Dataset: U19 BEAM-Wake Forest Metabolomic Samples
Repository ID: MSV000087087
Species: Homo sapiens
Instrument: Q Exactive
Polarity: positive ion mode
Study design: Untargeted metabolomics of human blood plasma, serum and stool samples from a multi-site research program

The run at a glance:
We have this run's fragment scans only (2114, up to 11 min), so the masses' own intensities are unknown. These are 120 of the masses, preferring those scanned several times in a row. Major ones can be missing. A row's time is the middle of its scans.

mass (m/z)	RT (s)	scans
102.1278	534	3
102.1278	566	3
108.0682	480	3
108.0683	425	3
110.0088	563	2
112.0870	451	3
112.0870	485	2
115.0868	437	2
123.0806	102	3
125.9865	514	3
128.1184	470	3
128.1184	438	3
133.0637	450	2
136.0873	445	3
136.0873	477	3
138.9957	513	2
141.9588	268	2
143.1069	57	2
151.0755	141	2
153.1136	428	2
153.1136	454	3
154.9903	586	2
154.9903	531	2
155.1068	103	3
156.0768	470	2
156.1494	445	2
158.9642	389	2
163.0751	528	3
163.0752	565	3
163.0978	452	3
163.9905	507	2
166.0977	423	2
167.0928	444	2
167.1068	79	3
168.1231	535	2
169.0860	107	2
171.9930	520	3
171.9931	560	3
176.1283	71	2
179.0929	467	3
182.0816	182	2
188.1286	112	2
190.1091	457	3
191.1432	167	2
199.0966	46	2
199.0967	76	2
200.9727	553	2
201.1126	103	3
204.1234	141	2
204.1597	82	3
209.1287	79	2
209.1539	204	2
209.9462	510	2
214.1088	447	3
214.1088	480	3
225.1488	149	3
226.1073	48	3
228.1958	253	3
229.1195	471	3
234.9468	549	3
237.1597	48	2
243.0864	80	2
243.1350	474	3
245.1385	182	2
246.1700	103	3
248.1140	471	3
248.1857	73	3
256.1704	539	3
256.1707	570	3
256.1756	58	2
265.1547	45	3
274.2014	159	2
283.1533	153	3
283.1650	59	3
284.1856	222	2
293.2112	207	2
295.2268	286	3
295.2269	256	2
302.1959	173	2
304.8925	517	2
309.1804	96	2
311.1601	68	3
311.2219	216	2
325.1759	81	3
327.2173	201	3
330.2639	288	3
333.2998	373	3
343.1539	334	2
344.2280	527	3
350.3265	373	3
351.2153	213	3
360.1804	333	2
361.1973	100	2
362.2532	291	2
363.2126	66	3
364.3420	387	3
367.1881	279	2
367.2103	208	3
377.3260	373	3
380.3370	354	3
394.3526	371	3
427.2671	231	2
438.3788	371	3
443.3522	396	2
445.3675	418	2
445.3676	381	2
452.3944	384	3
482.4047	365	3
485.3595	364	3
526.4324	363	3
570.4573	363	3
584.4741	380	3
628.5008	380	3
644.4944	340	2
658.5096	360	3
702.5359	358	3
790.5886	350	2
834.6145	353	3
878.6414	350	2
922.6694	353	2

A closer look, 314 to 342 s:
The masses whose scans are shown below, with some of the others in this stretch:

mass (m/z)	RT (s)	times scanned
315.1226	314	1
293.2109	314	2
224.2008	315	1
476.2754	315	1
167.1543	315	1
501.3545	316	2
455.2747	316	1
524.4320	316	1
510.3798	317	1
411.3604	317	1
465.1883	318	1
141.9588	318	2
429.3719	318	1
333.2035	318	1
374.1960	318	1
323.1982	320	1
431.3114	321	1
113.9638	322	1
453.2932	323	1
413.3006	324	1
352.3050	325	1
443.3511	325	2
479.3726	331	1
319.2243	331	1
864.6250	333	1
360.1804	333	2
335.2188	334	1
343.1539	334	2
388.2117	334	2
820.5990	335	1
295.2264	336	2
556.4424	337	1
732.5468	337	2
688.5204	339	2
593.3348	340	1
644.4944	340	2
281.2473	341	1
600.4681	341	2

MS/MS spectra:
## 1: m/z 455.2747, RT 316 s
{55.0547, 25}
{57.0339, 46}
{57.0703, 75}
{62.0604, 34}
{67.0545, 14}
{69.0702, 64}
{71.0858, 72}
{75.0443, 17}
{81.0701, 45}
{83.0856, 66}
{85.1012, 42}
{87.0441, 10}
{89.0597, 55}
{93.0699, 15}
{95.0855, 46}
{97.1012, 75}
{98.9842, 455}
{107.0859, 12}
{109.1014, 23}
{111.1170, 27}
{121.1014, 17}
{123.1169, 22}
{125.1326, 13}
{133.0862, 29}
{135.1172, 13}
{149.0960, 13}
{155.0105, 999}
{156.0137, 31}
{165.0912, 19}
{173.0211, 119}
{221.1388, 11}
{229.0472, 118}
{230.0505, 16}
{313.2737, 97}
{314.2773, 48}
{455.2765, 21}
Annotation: Likely formula C21H43O8P ([M+H]+, ion C21H44O8P+). Class: Glycerophospholipids.
Annotated peaks:
  57.0339 C3H5O+
  57.0703 C4H9+
  69.0702 C5H9+
  71.0858 C5H11+
  81.0701 C6H9+
  83.0856 C6H11+
  85.1012 C6H13+
  89.0597 C4H9O2+
  95.0855 C7H11+
  97.1012 C7H13+
  98.9842 H4O4P+
  155.0105 C3H8O5P+
  173.0211 C3H10O6P+
  229.0472 C6H14O7P+
  313.2737 C19H37O3+
  455.2765 C21H44O8P+ (precursor)

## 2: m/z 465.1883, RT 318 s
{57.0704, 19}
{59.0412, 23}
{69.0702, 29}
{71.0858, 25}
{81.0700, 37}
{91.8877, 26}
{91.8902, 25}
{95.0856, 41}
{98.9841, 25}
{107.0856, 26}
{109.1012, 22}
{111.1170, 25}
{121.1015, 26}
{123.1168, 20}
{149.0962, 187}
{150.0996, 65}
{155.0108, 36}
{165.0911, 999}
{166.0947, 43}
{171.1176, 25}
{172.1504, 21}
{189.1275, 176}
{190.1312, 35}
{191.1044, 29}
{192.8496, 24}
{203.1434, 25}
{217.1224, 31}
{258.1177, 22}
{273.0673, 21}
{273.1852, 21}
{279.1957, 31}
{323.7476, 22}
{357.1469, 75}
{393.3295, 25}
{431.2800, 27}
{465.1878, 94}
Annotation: Likely formula C25H30O7 ([M+Na]+, ion C25H30NaO7+). This ion alone may not settle the call.
Annotated peaks:
  95.0856 C7H11+
  149.0962 C10H13O+
  165.0911 C10H13O2+
  189.1275 C13H17O+
  357.1469 C22H22NaO3+
  465.1878 C25H30NaO7+ (precursor)

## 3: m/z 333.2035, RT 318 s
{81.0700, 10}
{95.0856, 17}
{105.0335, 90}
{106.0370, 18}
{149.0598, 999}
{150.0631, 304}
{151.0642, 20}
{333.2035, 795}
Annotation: Ion formula C18H30NaO4+; adduct and structure open. This ion alone may not settle the call.
Annotated peaks:
  105.0335 C7H5O+
  149.0598 C9H9O2+
  333.2035 C18H30NaO4+ (precursor)

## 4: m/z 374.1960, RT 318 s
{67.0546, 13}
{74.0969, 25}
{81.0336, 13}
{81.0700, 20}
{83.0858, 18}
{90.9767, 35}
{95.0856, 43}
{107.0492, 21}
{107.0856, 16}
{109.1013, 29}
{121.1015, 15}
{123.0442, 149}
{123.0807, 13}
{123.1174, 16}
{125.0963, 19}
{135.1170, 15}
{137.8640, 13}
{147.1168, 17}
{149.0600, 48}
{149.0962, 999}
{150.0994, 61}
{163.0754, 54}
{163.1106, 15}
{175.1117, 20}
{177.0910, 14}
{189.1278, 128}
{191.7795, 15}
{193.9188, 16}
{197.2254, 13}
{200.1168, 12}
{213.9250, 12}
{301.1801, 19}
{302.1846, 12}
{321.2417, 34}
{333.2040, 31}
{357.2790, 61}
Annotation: Likely formula C21H24O5 ([M+NH4]+, ion C21H28NO5+).
Annotated peaks:
  95.0856 C7H11+
  123.0442 C7H7O2+
  149.0600 C9H9O2+
  149.0962 C10H13O+
  163.0754 C10H11O2+
  189.1278 C13H17O+

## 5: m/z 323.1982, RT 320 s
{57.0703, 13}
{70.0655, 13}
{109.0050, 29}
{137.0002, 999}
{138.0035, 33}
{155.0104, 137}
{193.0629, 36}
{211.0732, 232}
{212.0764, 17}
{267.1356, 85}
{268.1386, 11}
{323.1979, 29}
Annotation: Likely butyl 3-dibutoxyphosphorylpropanoate, CCCCOC(=O)CCP(=O)(OCCCC)OCCCC (C15H31O5P, [M+H]+). Class: Organic phosphonic acids and derivatives.
Candidates for C15H31O5P [M+H]+, with the chance of each:
  butyl 3-dibutoxyphosphorylpropanoate, CCCCOC(=O)CCP(=O)(OCCCC)OCCCC 0.73
  not listed 0.27
Annotated peaks:
  137.0002 C3H6O4P+
  155.0104 C3H8O5P+
  211.0732 C7H16O5P+
  267.1356 C11H24O5P+ (C4H8 lost)
  323.1979 C15H32O5P+ (precursor)

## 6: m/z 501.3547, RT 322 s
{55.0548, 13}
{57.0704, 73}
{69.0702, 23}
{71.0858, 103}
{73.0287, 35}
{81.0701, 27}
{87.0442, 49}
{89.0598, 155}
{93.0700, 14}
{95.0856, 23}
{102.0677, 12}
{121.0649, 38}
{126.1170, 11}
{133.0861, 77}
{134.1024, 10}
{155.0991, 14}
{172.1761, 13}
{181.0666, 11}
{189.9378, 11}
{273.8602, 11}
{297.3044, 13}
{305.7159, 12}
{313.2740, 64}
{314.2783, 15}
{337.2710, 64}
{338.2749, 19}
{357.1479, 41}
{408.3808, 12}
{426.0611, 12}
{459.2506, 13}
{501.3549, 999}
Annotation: Likely formula C29H50O5 ([M+Na]+, ion C29H50NaO5+). Class: Prenol lipids. This ion alone may not settle the call.
Annotated peaks:
  55.0548 C4H7+
  57.0704 C4H9+
  69.0702 C5H9+
  71.0858 C5H11+
  73.0287 C3H5O2+
  81.0701 C6H9+
  87.0442 C4H7O2+
  93.0700 C7H9+
  95.0856 C7H11+
  121.0649 C8H9O+
  313.2740 C19H37O3+
  337.2710 C19H38NaO3+
  501.3549 C29H50NaO5+ (precursor)

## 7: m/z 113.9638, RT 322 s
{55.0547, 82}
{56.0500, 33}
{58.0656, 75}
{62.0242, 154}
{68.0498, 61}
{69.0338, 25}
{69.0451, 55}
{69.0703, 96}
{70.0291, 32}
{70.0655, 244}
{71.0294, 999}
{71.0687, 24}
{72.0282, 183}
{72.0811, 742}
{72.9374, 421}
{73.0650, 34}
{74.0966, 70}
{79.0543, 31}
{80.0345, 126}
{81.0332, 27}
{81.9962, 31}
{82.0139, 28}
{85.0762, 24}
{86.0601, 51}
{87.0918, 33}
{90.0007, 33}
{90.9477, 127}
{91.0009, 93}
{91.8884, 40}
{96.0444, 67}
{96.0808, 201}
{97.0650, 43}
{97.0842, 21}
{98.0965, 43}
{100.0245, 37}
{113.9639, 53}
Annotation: No annotation.

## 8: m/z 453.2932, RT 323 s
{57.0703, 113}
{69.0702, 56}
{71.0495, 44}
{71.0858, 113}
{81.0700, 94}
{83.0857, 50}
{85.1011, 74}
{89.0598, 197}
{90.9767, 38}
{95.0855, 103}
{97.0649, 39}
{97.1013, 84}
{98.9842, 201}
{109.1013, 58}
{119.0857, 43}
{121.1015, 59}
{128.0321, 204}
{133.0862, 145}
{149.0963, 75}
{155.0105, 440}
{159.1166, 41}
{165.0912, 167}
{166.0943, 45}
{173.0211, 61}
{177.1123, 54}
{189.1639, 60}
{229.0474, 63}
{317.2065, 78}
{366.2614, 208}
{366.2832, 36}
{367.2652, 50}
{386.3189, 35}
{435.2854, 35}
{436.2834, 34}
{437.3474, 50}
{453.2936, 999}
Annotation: Likely formula C22H42N2O6 ([M+Na]+, ion C22H42N2NaO6+). Class: Carboxylic acids and derivatives. This ion alone may not settle the call.
Annotated peaks:
  57.0703 C4H9+
  69.0702 C5H9+
  71.0495 C4H7O+
  71.0858 C5H11+
  81.0700 C6H9+
  83.0857 C6H11+
  85.1011 C6H13+
  95.0855 C7H11+
  97.0649 C6H9O+
  97.1013 C7H13+
  109.1013 C8H13+
  119.0857 C9H11+
  121.1015 C9H13+
  128.0321 C3H7NNaO3+
  149.0963 C10H13O+
  159.1166 C12H15+
  165.0912 C10H13O2+
  189.1639 C14H21+
  317.2065 C15H29N2O5+
  366.2614 C19H37NNaO4+ (C3H5NO2 lost)
  453.2936 C22H42N2NaO6+ (precursor)

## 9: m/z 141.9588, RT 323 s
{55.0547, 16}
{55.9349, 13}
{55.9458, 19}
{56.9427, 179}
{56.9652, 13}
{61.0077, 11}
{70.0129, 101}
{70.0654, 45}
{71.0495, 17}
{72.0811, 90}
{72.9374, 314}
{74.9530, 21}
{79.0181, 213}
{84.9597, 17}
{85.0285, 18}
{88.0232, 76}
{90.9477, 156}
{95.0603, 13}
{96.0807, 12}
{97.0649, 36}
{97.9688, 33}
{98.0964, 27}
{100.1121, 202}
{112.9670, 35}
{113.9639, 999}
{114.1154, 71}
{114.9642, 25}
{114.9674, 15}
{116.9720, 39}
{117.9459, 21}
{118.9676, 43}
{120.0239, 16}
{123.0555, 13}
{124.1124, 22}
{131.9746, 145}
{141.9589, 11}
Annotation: Reads as inorganic or metal-containing ion.

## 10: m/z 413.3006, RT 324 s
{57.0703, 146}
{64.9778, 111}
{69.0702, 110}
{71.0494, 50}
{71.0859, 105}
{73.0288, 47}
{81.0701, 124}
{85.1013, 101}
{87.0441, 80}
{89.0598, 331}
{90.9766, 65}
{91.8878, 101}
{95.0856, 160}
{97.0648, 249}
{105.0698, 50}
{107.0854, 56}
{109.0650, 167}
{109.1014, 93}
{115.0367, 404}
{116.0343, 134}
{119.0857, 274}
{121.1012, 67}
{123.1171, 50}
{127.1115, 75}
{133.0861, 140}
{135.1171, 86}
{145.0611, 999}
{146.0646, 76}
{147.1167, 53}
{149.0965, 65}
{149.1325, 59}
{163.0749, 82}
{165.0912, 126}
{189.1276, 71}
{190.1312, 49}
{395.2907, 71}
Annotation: Ion formula probably C22H41N2O5+. This ion alone may not settle the call.
Annotated peaks:
  57.0703 C4H9+
  69.0702 C5H9+
  71.0494 C4H7O+
  71.0859 C5H11+
  73.0288 C3H5O2+
  81.0701 C6H9+
  85.1013 C6H13+
  87.0441 C4H7O2+
  95.0856 C7H11+
  97.0648 C6H9O+
  105.0698 C8H9+
  107.0854 C8H11+
  109.0650 C7H9O+
  109.1014 C8H13+
  116.0343 C4H6NO3+
  119.0857 C9H11+
  121.1012 C9H13+
  123.1171 C9H15+
  127.1115 C8H15O+
  135.1171 C10H15+
  145.0611 C5H9N2O3+
  147.1167 C11H15+
  149.0965 C10H13O+
  149.1325 C11H17+
  163.0749 C10H11O2+
  165.0912 C10H13O2+
  189.1276 C13H17O+
  395.2907 C22H39N2O4+ (H2O lost)

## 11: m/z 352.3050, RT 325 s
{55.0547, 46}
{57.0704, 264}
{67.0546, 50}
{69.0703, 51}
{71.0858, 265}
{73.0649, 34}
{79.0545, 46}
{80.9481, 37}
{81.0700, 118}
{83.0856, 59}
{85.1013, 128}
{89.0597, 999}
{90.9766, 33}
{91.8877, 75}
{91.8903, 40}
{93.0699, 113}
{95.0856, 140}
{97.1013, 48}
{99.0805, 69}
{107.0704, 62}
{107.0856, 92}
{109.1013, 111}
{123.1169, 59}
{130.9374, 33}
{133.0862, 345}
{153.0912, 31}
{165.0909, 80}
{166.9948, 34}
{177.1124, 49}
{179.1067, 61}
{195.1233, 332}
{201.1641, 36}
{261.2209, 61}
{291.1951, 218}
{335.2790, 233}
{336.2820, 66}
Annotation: Likely formula C18H38O5 ([M+NH4]+, ion C18H42NO5+). Class: Organooxygen compounds.
Candidates for C18H38O5 [M+NH4]+, with the chance of each:
  2-[2-[2-(2-decoxyethoxy)ethoxy]ethoxy]ethanol, CCCCCCCCCCOCCOCCOCCOCCO 0.44
  2-[2-[2-[2-(8-methylnonoxy)ethoxy]ethoxy]ethoxy]ethanol, CC(C)CCCCCCCOCCOCCOCCOCCO 0.04
  not listed 0.52
Annotated peaks:
  55.0547 C4H7+
  57.0704 C4H9+
  67.0546 C5H7+
  69.0703 C5H9+
  71.0858 C5H11+
  79.0545 C6H7+
  81.0700 C6H9+
  83.0856 C6H11+
  85.1013 C6H13+
  93.0699 C7H9+
  95.0856 C7H11+
  97.1013 C7H13+
  99.0805 C6H11O+
  107.0704 C4H11O3+
  107.0856 C8H11+
  109.1013 C8H13+
  123.1169 C9H15+
  195.1233 C8H19O5+
  335.2790 C18H39O5+ (NH3 lost)

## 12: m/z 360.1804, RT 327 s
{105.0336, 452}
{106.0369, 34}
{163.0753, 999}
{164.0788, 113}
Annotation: Tentatively Di(propylene glycol) dibenzoate, CC(COCC(C)OC(=O)c1ccccc1)OC(=O)c1ccccc1 (C20H22O5, [M+NH4]+). Class: Benzene and substituted derivatives.
Candidates for C20H22O5 [M+NH4]+, with the chance of each:
  Di(propylene glycol) dibenzoate, CC(COCC(C)OC(=O)c1ccccc1)OC(=O)c1ccccc1 0.63
  2-(2-benzoyloxypropoxy)propyl benzoate, CC(COC(=O)c1ccccc1)OCC(C)OC(=O)c1ccccc1 0.14
  2-(1-benzoyloxypropan-2-yloxy)propyl benzoate, CC(COC(=O)c1ccccc1)OC(C)COC(=O)c1ccccc1 0.06
  3-(3-benzoyloxypropoxy)propyl benzoate, O=C(OCCCOCCCOC(=O)c1ccccc1)c1ccccc1 0.04
  not listed 0.13
Annotated peaks:
  105.0336 C7H5O+
  163.0753 C10H11O2+

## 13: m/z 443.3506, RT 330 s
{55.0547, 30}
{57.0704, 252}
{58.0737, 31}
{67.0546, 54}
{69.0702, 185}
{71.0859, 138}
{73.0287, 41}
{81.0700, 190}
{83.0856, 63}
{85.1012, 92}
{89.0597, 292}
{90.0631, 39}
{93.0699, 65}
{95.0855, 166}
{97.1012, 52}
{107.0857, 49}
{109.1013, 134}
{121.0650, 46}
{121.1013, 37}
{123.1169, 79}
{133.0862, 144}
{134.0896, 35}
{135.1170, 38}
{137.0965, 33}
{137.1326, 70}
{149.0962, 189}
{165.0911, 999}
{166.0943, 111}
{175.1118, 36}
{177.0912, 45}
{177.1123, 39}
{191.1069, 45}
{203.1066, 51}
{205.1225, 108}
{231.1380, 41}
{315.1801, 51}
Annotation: Likely formula C29H46O3 ([M+H]+, ion C29H47O3+). Class: Prenol lipids.
Candidates for C29H46O3 [M+H]+, with the chance of each:
  CC(C)=CCCC(C)=CCCC(C)=CCCC(C)(O)CCc1c(C)c(O)c(C)c(C)c1O 0.10
  CCC(C)=CCCC(C)=CCCC(C)=CCC(C)(O)CCc1c(C)c(O)c(C)c(C)c1O 0.03
  not listed 0.87
Annotated peaks:
  57.0704 C4H9+
  67.0546 C5H7+
  69.0702 C5H9+
  71.0859 C5H11+
  73.0287 C3H5O2+
  81.0700 C6H9+
  83.0856 C6H11+
  85.1012 C6H13+
  93.0699 C7H9+
  95.0855 C7H11+
  97.1012 C7H13+
  107.0857 C8H11+
  109.1013 C8H13+
  121.0650 C8H9O+
  123.1169 C9H15+
  137.1326 C10H17+
  149.0962 C10H13O+
  165.0911 C10H13O2+
  177.0912 C11H13O2+
  191.1069 C12H15O2+
  203.1066 C13H15O2+
  205.1225 C13H17O2+
  231.1380 C15H19O2+

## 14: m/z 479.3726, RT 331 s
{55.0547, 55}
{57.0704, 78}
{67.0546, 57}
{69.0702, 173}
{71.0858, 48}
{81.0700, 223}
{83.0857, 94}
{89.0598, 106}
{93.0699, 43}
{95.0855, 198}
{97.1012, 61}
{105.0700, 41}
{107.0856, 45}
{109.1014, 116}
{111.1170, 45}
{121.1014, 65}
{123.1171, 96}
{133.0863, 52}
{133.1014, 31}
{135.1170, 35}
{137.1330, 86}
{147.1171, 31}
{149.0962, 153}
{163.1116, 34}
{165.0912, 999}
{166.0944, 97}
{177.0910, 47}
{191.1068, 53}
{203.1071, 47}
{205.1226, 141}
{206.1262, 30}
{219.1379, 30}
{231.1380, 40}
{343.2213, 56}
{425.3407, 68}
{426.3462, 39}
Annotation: Likely formula C29H50O5 ([M+H]+, ion C29H51O5+). Class: Prenol lipids.
Candidates for C29H50O5 [M+H]+, with the chance of each:
  Cc1c(C)c2c(c(C)c1O)CCC(C)(CCCC(C)CCCC(C)(O)CCC(O)C(C)(C)O)O2 0.25
  CCC(O)C(O)CCC(C)(O)CCCC(C)CCCC1(C)CCc2c(C)c(O)c(C)c(C)c2O1 0.07
  Cc1c(C)c2c(c(C)c1O)CCC(C)(CCCC(CO)CCCC(CO)CCCC(C)CO)O2 0.05
  not listed 0.63
Annotated peaks:
  55.0547 C4H7+
  57.0704 C4H9+
  67.0546 C5H7+
  69.0702 C5H9+
  71.0858 C5H11+
  81.0700 C6H9+
  83.0857 C6H11+
  93.0699 C7H9+
  95.0855 C7H11+
  97.1012 C7H13+
  105.0700 C8H9+
  107.0856 C8H11+
  109.1014 C8H13+
  111.1170 C8H15+
  121.1014 C9H13+
  123.1171 C9H15+
  137.1330 C10H17+
  149.0962 C10H13O+
  165.0912 C10H13O2+
  177.0910 C11H13O2+
  191.1068 C12H15O2+
  203.1071 C13H15O2+
  205.1226 C13H17O2+
  231.1380 C15H19O2+
  425.3407 C29H45O2+ (3 H2O lost)

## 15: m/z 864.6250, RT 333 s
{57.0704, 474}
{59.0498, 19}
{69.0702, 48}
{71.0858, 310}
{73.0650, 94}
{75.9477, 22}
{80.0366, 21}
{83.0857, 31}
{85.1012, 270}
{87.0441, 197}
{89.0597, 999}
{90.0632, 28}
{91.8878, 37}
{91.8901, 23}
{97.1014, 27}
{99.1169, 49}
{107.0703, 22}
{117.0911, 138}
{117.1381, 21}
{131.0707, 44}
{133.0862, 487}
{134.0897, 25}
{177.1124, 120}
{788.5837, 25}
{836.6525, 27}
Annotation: Likely formula C42H86O16 ([M+NH4]+, ion C42H90NO16+). Class: Organooxygen compounds.
Annotated peaks:
  57.0704 C4H9+
  69.0702 C5H9+
  71.0858 C5H11+
  73.0650 C4H9O+
  85.1012 C6H13+
  87.0441 C4H7O2+
  89.0597 C4H9O2+
  99.1169 C7H15+
  117.0911 C6H13O2+
  131.0707 C6H11O3+
  133.0862 C6H13O3+
  177.1124 C8H17O4+

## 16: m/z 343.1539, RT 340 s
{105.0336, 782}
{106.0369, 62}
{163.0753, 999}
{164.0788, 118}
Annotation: This mass peaks at the same time as that of scan 12, and together they fit one molecule, C20H22O5, as [M+NH4]+ there and [M+H]+ here. Tentatively Di(propylene glycol) dibenzoate, CC(COCC(C)OC(=O)c1ccccc1)OC(=O)c1ccccc1 (C20H22O5, [M+H]+).
Candidates for C20H22O5 [M+H]+, with the chance of each:
  Di(propylene glycol) dibenzoate, CC(COCC(C)OC(=O)c1ccccc1)OC(=O)c1ccccc1 0.61
  2-(2-benzoyloxypropoxy)propyl benzoate, CC(COC(=O)c1ccccc1)OCC(C)OC(=O)c1ccccc1 0.11
  3-(3-benzoyloxypropoxy)propyl benzoate, O=C(OCCCOCCCOC(=O)c1ccccc1)c1ccccc1 0.10
  2-(1-benzoyloxypropan-2-yloxy)propyl benzoate, CC(COC(=O)c1ccccc1)OC(C)COC(=O)c1ccccc1 0.09
  not listed 0.09
Annotated peaks:
  105.0336 C7H5O+
  163.0753 C10H11O2+

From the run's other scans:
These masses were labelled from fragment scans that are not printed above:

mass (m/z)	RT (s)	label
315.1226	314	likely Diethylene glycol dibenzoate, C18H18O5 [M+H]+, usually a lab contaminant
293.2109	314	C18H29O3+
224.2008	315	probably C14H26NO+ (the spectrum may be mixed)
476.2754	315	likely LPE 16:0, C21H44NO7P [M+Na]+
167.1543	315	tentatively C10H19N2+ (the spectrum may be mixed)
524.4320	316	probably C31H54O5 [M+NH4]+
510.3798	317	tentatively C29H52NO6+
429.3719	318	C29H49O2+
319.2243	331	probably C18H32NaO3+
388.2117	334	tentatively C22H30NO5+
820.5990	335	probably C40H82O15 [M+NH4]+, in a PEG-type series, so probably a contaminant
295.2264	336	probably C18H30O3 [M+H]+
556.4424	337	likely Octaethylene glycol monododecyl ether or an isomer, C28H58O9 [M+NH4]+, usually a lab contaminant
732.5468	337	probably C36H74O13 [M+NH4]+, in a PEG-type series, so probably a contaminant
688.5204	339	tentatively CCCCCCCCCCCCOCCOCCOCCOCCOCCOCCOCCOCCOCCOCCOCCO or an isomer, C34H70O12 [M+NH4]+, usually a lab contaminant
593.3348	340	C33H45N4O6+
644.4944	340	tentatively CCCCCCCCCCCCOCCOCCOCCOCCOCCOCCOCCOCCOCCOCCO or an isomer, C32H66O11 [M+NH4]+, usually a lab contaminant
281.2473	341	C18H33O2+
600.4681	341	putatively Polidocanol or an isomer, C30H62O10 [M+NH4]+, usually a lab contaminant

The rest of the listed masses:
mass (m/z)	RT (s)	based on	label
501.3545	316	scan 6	probably C29H50O5 [M+Na]+
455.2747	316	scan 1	probably C21H43O8P [M+H]+
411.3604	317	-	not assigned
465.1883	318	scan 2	probably C25H30O7 [M+Na]+
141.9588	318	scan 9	probably an inorganic or metal-containing ion
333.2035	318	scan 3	probably C18H30NaO4+
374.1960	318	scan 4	probably C21H24O5 [M+NH4]+
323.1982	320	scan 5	likely butyl 3-dibutoxyphosphorylpropanoate, C15H31O5P [M+H]+, usually a lab contaminant
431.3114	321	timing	probably [M+H]+ of the molecule that gives 453.2932 (C22H42N2O6)
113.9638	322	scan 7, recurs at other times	not assigned (perhaps background, or a peak's tail)
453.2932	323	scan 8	probably C22H42N2O6 [M+Na]+
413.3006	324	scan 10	tentatively C22H41N2O5+
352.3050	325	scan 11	probably C18H38O5 [M+NH4]+
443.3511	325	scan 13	probably C29H46O3 [M+H]+
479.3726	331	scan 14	probably C29H50O5 [M+H]+
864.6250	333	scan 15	probably C42H86O16 [M+NH4]+, in a PEG-type series, so probably a contaminant
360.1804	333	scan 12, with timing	probably [M+NH4]+ of the molecule that gives 343.1539 (tentatively Di(propylene glycol) dibenzoate), usually a lab contaminant
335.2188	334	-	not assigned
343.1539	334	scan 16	tentatively Di(propylene glycol) dibenzoate, C20H22O5 [M+H]+, usually a lab contaminant

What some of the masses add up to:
- At 323 s, 2 masses probably come from one molecule, C22H42N2O6: 453.2932 [M+Na]+ and 431.3114 [M+H]+.
- At 334 s, 2 masses probably come from one molecule, tentatively Di(propylene glycol) dibenzoate (C20H22O5), usually a lab contaminant: 343.1539 [M+H]+ and 360.1804 [M+NH4]+.